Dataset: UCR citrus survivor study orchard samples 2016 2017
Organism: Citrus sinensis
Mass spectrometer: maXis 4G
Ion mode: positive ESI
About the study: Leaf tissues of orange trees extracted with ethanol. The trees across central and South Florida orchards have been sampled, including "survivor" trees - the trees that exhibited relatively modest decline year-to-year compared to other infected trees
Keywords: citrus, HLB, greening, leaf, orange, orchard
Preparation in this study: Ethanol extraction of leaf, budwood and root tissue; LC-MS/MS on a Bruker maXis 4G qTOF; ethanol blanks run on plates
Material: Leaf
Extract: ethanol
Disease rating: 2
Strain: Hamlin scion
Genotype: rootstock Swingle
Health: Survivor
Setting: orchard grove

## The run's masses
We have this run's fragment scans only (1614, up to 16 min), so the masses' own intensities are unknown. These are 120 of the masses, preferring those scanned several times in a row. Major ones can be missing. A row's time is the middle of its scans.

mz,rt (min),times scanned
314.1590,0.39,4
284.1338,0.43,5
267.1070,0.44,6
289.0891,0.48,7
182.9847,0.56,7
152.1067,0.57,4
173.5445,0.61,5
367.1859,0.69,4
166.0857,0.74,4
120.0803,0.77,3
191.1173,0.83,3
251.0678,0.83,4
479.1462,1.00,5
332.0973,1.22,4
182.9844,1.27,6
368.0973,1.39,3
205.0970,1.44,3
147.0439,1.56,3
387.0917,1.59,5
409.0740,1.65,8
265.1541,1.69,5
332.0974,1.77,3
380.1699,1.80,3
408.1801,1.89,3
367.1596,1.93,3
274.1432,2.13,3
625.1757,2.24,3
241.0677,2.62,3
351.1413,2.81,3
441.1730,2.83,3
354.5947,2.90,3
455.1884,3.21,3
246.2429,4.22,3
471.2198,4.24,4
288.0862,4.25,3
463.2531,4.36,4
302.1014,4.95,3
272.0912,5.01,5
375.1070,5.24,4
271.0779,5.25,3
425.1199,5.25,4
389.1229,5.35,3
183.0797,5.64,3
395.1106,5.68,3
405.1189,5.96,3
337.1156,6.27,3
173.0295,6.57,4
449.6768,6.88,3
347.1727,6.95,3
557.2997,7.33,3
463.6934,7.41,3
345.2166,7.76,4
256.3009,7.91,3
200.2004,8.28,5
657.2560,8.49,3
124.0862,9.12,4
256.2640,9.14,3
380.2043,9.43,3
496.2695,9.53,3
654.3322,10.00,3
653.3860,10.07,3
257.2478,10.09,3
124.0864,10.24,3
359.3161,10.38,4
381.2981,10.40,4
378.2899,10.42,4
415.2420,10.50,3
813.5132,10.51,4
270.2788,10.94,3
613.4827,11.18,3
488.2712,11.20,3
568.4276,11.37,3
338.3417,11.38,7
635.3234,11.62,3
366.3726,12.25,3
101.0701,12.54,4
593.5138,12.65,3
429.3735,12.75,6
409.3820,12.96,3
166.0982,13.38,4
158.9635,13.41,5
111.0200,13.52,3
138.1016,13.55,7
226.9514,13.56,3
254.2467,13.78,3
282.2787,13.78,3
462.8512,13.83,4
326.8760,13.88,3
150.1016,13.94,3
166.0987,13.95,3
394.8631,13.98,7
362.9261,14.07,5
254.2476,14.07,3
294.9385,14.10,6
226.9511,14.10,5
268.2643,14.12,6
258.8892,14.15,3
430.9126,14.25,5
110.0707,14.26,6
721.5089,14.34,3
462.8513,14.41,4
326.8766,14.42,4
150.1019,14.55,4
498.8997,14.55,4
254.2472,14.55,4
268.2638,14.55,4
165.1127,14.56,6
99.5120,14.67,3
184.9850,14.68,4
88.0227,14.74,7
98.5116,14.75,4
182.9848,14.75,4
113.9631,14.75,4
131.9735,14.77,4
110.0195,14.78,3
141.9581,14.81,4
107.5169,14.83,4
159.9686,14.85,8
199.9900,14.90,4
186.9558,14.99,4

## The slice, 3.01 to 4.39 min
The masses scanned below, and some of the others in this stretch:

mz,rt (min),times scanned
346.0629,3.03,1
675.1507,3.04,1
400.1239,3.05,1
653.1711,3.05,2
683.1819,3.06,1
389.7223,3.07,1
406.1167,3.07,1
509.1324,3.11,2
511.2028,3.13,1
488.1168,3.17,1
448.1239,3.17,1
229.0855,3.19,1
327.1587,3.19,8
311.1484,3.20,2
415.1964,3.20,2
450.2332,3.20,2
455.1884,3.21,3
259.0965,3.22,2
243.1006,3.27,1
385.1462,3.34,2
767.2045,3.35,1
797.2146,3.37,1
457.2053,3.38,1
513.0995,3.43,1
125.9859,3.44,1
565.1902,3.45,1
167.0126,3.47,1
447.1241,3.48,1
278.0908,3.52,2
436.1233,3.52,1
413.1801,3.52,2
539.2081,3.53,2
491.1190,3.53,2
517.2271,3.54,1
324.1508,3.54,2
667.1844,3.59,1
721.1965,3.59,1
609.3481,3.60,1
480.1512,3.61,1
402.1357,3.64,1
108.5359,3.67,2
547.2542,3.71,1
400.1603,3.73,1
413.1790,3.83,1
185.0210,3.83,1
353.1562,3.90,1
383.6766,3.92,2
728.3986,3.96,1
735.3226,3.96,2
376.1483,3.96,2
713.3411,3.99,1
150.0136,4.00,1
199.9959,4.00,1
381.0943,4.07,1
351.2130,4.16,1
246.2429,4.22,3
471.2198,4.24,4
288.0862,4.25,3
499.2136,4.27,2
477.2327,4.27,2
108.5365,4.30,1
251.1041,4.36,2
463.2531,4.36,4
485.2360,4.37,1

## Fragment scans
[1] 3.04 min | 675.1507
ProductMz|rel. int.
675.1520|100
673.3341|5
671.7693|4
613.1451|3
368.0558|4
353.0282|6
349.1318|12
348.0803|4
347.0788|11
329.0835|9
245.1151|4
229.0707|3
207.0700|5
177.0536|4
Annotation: Tentative composition C29H32NaO17+. (p = 0.57).
Assigned peaks:
m/z 177.0536 C10H9O3+
m/z 229.0707 C10H13O6+
m/z 675.1520 precursor

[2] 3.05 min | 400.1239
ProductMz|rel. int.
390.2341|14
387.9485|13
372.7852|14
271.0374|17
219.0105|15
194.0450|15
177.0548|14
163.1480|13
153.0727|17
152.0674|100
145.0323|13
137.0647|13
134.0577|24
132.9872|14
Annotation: Tentative composition C17H22NO10+. This scan alone may not settle the call.

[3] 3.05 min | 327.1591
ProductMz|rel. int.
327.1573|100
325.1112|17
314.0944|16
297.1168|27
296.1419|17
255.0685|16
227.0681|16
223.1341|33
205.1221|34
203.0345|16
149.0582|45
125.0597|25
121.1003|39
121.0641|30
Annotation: Ion formula C20H23O4+; adduct and structure open.

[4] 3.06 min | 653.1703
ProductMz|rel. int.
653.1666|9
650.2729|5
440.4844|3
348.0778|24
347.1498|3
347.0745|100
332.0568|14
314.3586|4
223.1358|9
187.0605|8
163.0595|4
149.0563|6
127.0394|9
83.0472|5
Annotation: C29H33O17+; most likely C29H32O17 as [M+H]+. No structure assigned. (p = 0.73).
Assigned peaks:
m/z 127.0394 C6H7O3+
m/z 187.0605 C8H11O5+
m/z 347.0745 C17H15O8+
m/z 653.1666 precursor

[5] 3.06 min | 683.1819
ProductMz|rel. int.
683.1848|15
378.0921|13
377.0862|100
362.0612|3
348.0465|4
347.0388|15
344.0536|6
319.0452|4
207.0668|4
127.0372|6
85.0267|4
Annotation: C30H35O18+; most likely C30H34O18 as [M+H]+. No structure assigned. (p = 0.91).
Assigned peaks:
m/z 347.0388 C16H11O9+
m/z 377.0862 C18H17O9+
m/z 683.1848 precursor

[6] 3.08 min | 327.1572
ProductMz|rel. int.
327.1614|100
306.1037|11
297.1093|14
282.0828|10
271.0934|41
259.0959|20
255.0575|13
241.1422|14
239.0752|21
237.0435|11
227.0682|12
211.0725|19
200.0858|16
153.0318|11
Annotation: Ion formula C20H23O4+; adduct and structure open. This scan alone may not settle the call.

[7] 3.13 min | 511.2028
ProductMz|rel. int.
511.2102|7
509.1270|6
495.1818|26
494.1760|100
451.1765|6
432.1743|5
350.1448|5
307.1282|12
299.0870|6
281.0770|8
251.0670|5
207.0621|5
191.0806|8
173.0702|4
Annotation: Ranked ion formulas (unconfirmed): C23H29F2N4O7+, score 0.15; C26H31N4O5S+, score 0.09. Losses from the precursor: NH3 to 494.1760.

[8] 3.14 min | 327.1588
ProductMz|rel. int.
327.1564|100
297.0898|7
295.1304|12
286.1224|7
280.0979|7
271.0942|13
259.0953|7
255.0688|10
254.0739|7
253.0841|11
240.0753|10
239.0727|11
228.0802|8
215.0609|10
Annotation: Ion formula C20H23O4+; adduct and structure open.

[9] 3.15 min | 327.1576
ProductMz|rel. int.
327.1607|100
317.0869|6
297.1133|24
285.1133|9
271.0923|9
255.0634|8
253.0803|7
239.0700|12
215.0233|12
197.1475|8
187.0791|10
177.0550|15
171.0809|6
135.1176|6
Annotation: Tentative composition C20H23O4+.

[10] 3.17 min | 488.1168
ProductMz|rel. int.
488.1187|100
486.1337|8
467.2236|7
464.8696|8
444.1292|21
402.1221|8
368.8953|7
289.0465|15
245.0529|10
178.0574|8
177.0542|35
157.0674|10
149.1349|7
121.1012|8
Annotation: C21H23NNaO11+; most likely C21H23NO11 as [M+Na]+. No structure assigned. Another ion of the same compound would help confirm this. (p = 0.86).
Assigned peaks:
m/z 121.1012 C9H13+
m/z 177.0542 C10H9O3+
m/z 444.1292 C20H23NNaO9+ loss of CO2
m/z 488.1187 precursor

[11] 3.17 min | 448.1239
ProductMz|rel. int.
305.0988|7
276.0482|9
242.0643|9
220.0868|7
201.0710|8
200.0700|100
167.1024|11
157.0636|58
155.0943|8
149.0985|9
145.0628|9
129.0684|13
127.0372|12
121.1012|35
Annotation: Tentative composition C21H22NO10+. Another ion of the same compound would help confirm this. (p = 0.65).
Assigned peaks:
m/z 121.1012 C9H13+
m/z 129.0684 C10H9+
m/z 157.0636 C11H9O+
m/z 200.0700 C12H10NO2+
m/z 242.0643 C10H12NO6+
m/z 276.0482 C13H10NO6+
m/z 305.0988 C16H17O6+

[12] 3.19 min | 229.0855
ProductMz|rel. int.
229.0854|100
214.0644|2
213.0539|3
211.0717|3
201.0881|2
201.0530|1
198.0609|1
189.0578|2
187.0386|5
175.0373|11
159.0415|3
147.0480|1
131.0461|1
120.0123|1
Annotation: C14H13O3+; most likely C14H12O3 as [M+H]+. No structure assigned. (p = 0.80). Class: Coumarins and derivatives. This scan alone may not settle the call.
Assigned peaks:
m/z 175.0373 C10H7O3+ loss of C4H6
m/z 187.0386 C11H7O3+ loss of C3H6
m/z 201.0530 C12H9O3+ loss of C2H4
m/z 213.0539 C13H9O3+ loss of CH4
m/z 229.0854 precursor
Ranked candidates for C14H12O3 [M+H]+:
Seselin, CC1(C)C=Cc2c(ccc3ccc(=O)oc23)O1: 0.08
angenomalin, C=C(C)C1Cc2c(ccc3ccc(=O)oc23)O1: 0.07
none of these: 0.85

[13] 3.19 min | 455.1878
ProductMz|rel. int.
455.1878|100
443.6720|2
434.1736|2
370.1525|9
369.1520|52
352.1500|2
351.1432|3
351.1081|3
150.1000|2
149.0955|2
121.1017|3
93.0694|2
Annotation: Tentative composition C20H32NaO10+. (p = 0.69).
Assigned peaks:
m/z 121.1017 C9H13+
m/z 149.0955 C10H13O+
m/z 455.1878 precursor

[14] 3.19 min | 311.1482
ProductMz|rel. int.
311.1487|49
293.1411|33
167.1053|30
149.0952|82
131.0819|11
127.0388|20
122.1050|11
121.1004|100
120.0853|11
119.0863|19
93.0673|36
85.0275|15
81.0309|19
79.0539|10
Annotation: Ion formula C16H23O6+; adduct and structure open. (p = 1.00).
Assigned peaks:
m/z 79.0539 C6H7+
m/z 85.0275 C4H5O2+
m/z 119.0863 C9H11+
m/z 121.1004 C9H13+
m/z 127.0388 C6H7O3+
m/z 149.0952 C10H13O+
m/z 167.1053 C10H15O2+
m/z 311.1487 precursor

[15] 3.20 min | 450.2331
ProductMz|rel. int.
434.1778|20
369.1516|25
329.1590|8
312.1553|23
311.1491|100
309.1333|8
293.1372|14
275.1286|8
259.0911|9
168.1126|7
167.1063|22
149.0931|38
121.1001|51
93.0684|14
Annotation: C20H36NO10+; most likely C20H32O10 as [M+NH4]+. No structure assigned. Much of the strong signal is not assigned to this ion.

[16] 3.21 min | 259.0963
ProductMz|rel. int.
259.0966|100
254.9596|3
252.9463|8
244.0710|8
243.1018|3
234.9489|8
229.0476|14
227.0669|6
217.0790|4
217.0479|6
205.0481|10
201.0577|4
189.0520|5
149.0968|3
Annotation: Ion formula C15H15O4+; adduct and structure open.

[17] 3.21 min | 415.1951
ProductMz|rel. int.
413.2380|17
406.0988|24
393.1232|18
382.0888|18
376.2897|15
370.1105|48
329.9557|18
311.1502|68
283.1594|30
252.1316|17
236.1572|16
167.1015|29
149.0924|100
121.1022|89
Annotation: Appears at about the same time as scan 15, and together they fit one molecule, C20H32O10, as [M+NH4]+ there and [M+H-H2O]+ here. So this ion is probably C20H31O9+.

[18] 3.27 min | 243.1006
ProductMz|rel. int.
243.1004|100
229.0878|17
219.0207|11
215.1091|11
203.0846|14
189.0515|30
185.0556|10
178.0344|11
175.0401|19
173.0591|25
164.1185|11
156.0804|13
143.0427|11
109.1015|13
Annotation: Ion formula C15H15O3+; adduct and structure open. This scan alone may not settle the call.

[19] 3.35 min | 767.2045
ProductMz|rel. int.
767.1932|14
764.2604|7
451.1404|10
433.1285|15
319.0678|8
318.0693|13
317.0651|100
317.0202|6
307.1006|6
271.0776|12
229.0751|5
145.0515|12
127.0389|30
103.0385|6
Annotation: C34H39O20+; most likely C34H38O20 as [M+H]+. No structure assigned. (p = 0.81).
Assigned peaks:
m/z 103.0385 C4H7O3+
m/z 127.0389 C6H7O3+
m/z 307.1006 C12H19O9+
m/z 317.0651 C16H13O7+
m/z 433.1285 C25H21O7+
m/z 767.1932 precursor
Ranked candidates for C34H38O20 [M+H]+:
COc1cc(-c2oc3cc(O)cc(O)c3c(=O)c2OC2OC(COC(=O)CC(C)(O)CC(=O)O)C(O)C(O)C2OC2OC(C)C(=O)C(O)C2O)ccc1O (in silico): 0.11
none of these: 0.89

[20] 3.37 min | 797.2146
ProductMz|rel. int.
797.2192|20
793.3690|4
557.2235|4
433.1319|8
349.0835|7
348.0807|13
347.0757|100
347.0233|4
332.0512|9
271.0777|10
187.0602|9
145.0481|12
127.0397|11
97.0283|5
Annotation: C35H41O21+; most likely C35H40O21 as [M+H]+. No structure assigned. (p = 0.86).
Assigned peaks:
m/z 97.0283 C5H5O2+
m/z 127.0397 C6H7O3+
m/z 145.0481 C6H9O4+
m/z 187.0602 C8H11O5+
m/z 347.0233 C12H11O12+
m/z 347.0757 C17H15O8+
m/z 349.0835 C24H13O3+
m/z 433.1319 C18H25O12+
m/z 797.2192 precursor

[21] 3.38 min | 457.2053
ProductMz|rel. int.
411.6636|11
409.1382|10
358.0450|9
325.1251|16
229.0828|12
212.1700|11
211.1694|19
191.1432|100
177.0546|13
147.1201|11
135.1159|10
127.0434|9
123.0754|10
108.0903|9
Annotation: Tentative composition C22H33O10+. (p = 0.65).
Assigned peaks:
m/z 135.1159 C10H15+
m/z 177.0546 C10H9O3+
m/z 191.1432 C13H19O+
m/z 211.1694 C13H23O2+
m/z 325.1251 C16H21O7+

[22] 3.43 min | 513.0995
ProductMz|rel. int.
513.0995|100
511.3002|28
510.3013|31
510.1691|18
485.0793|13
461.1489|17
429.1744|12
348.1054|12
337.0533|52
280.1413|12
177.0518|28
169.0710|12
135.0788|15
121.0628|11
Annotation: Tentative composition C23H22NaO12+.

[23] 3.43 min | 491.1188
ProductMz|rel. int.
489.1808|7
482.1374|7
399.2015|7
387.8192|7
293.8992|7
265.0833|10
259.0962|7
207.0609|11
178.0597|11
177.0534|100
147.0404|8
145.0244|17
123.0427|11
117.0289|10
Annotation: Ion formula C23H23O12+; adduct and structure open. This scan alone may not settle the call. (p = 0.91).
Assigned peaks:
m/z 123.0427 C7H7O2+
m/z 177.0534 C10H9O3+
m/z 259.0962 C15H15O4+
m/z 265.0833 C17H13O3+

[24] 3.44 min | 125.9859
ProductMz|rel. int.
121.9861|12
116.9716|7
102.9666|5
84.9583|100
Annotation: Likely calcium adduct ion: CaC3H4NO2+. This scan alone may not settle the call. (p = 0.85)

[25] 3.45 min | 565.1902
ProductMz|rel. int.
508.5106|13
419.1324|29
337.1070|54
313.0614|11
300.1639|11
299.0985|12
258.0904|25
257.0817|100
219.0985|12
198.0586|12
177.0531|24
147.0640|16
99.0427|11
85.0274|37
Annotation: Tentative composition C27H33O13+. (p = 0.81).
Assigned peaks:
m/z 85.0274 C4H5O2+
m/z 99.0427 C5H7O2+
m/z 147.0640 C6H11O4+
m/z 177.0531 C10H9O3+
m/z 257.0817 C15H13O4+
m/z 299.0985 C10H19O10+
m/z 337.1070 C20H17O5+
m/z 419.1324 C21H23O9+
Ranked candidates for C27H32O13 [M+H]+:
Pinocembrin 7-rhamnosylglucoside, CC1OC(OC2C(Oc3cc(O)c4c(c3)OC(c3ccccc3)CC4=O)OC(CO)C(O)C2O)C(O)C(O)C1O: 0.20
CC1OC(OCC2OC(Oc3cc(O)c4c(c3)OC(c3ccccc3)CC4=O)C(O)C(O)C2O)C(O)C(O)C1O: 0.17
CC1OC(OC2C(O)C(CO)OC(Oc3cc(O)c4c(c3)OC(c3ccccc3)CC4=O)C2O)C(O)C(O)C1O: 0.05
none of these: 0.58

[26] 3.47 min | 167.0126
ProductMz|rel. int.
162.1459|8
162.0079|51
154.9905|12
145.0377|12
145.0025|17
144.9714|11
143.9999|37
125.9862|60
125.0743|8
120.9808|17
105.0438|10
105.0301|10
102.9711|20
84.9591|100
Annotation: Likely manganese adduct ion: MnC6H10NO+. (p = 0.63)

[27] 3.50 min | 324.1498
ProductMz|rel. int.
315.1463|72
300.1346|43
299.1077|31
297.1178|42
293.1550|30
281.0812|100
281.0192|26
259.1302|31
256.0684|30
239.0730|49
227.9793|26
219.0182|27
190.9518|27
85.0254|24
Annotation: No confident match or formula.

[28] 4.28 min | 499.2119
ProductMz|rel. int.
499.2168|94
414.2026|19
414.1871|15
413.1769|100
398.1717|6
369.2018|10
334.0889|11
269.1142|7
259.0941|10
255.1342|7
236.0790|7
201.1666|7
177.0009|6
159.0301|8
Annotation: No confident match or formula.

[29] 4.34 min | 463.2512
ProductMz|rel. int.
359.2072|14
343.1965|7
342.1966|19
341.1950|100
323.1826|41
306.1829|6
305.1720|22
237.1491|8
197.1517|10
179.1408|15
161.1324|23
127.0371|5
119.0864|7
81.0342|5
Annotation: Ranked ion formulas (unconfirmed): C20H40NaO10+, score 0.12. Fragments with one fitting formula: 161.1324 C12H17+, 119.0864 C9H11+, 81.0342 C5H5O+.

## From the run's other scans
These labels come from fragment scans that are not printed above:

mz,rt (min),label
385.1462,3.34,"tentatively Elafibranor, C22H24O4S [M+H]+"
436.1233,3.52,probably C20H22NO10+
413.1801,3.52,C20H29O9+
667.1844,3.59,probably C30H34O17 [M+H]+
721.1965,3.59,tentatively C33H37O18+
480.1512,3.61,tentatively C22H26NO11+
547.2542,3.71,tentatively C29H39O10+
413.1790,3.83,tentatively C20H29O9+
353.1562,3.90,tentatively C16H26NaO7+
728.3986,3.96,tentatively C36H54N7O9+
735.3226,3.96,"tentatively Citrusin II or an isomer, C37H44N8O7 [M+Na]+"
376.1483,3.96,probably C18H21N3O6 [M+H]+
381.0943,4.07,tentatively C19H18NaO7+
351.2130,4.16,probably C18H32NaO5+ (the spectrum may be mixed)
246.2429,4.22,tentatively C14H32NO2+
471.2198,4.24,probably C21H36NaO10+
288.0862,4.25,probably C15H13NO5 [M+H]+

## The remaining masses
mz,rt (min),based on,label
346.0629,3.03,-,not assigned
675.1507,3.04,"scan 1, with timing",probably [M+Na]+ of the molecule that gives 653.1711 (C29H32O17)
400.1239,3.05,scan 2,tentatively C17H22NO10+
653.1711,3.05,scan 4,probably C29H32O17 [M+H]+
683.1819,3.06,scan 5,probably C30H34O18 [M+H]+
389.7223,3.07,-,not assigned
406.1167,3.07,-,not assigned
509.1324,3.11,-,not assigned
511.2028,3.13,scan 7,not assigned
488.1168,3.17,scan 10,probably C21H23NO11 [M+Na]+
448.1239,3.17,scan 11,tentatively C21H22NO10+
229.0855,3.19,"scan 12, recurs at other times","probably C14H12O3 [M+H]+ (perhaps background, or a peak's tail)"
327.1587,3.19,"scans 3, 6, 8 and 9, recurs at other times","probably C20H23O4+ (perhaps background, or a peak's tail)"
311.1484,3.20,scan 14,C16H23O6+
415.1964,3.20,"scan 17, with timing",probably [M+H-H2O]+ of the molecule that gives 450.2332 (C20H32O10)
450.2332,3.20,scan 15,probably C20H32O10 [M+NH4]+ (the spectrum may be mixed)
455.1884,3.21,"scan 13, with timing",probably [M+Na]+ of the molecule that gives 450.2332 (C20H32O10)
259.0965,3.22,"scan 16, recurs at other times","probably C15H15O4+ (perhaps background, or a peak's tail)"
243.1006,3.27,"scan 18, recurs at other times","probably C15H15O3+ (perhaps background, or a peak's tail)"
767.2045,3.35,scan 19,probably C34H38O20 [M+H]+
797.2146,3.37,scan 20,probably C35H40O21 [M+H]+
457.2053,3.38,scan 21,tentatively C22H33O10+
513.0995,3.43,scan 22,tentatively C23H22NaO12+
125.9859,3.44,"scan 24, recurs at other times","probably a calcium adduct ion (perhaps background, or a peak's tail)"
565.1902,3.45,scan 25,tentatively C27H33O13+
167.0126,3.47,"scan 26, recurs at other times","probably a manganese adduct ion (perhaps background, or a peak's tail)"
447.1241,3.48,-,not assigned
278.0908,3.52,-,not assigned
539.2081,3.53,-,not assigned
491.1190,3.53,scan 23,probably C23H23O12+
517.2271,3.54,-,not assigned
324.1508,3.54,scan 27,not assigned
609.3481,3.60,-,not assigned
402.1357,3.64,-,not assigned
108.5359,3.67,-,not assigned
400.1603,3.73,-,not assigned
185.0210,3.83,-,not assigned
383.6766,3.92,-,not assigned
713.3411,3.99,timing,probably [M+H]+ of the molecule that gives 735.3226 (tentatively Citrusin II or an isomer)
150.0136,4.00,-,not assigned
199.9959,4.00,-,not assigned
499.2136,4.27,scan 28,not assigned
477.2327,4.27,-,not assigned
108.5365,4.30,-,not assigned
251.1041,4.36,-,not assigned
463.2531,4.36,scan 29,not assigned
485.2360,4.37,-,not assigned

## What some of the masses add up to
- At 3.05 min, 2 masses probably come from one molecule, C29H32O17: 653.1711 [M+H]+ and 675.1507 [M+Na]+.
- At 3.20 min, 3 masses probably come from one molecule, C20H32O10: 450.2332 [M+NH4]+, 455.1884 [M+Na]+ and 415.1964 [M+H-H2O]+.
- At 3.96 min, 2 masses probably come from one molecule, tentatively Citrusin II or an isomer (C37H44N8O7): 735.3226 [M+Na]+ and 713.3411 [M+H]+.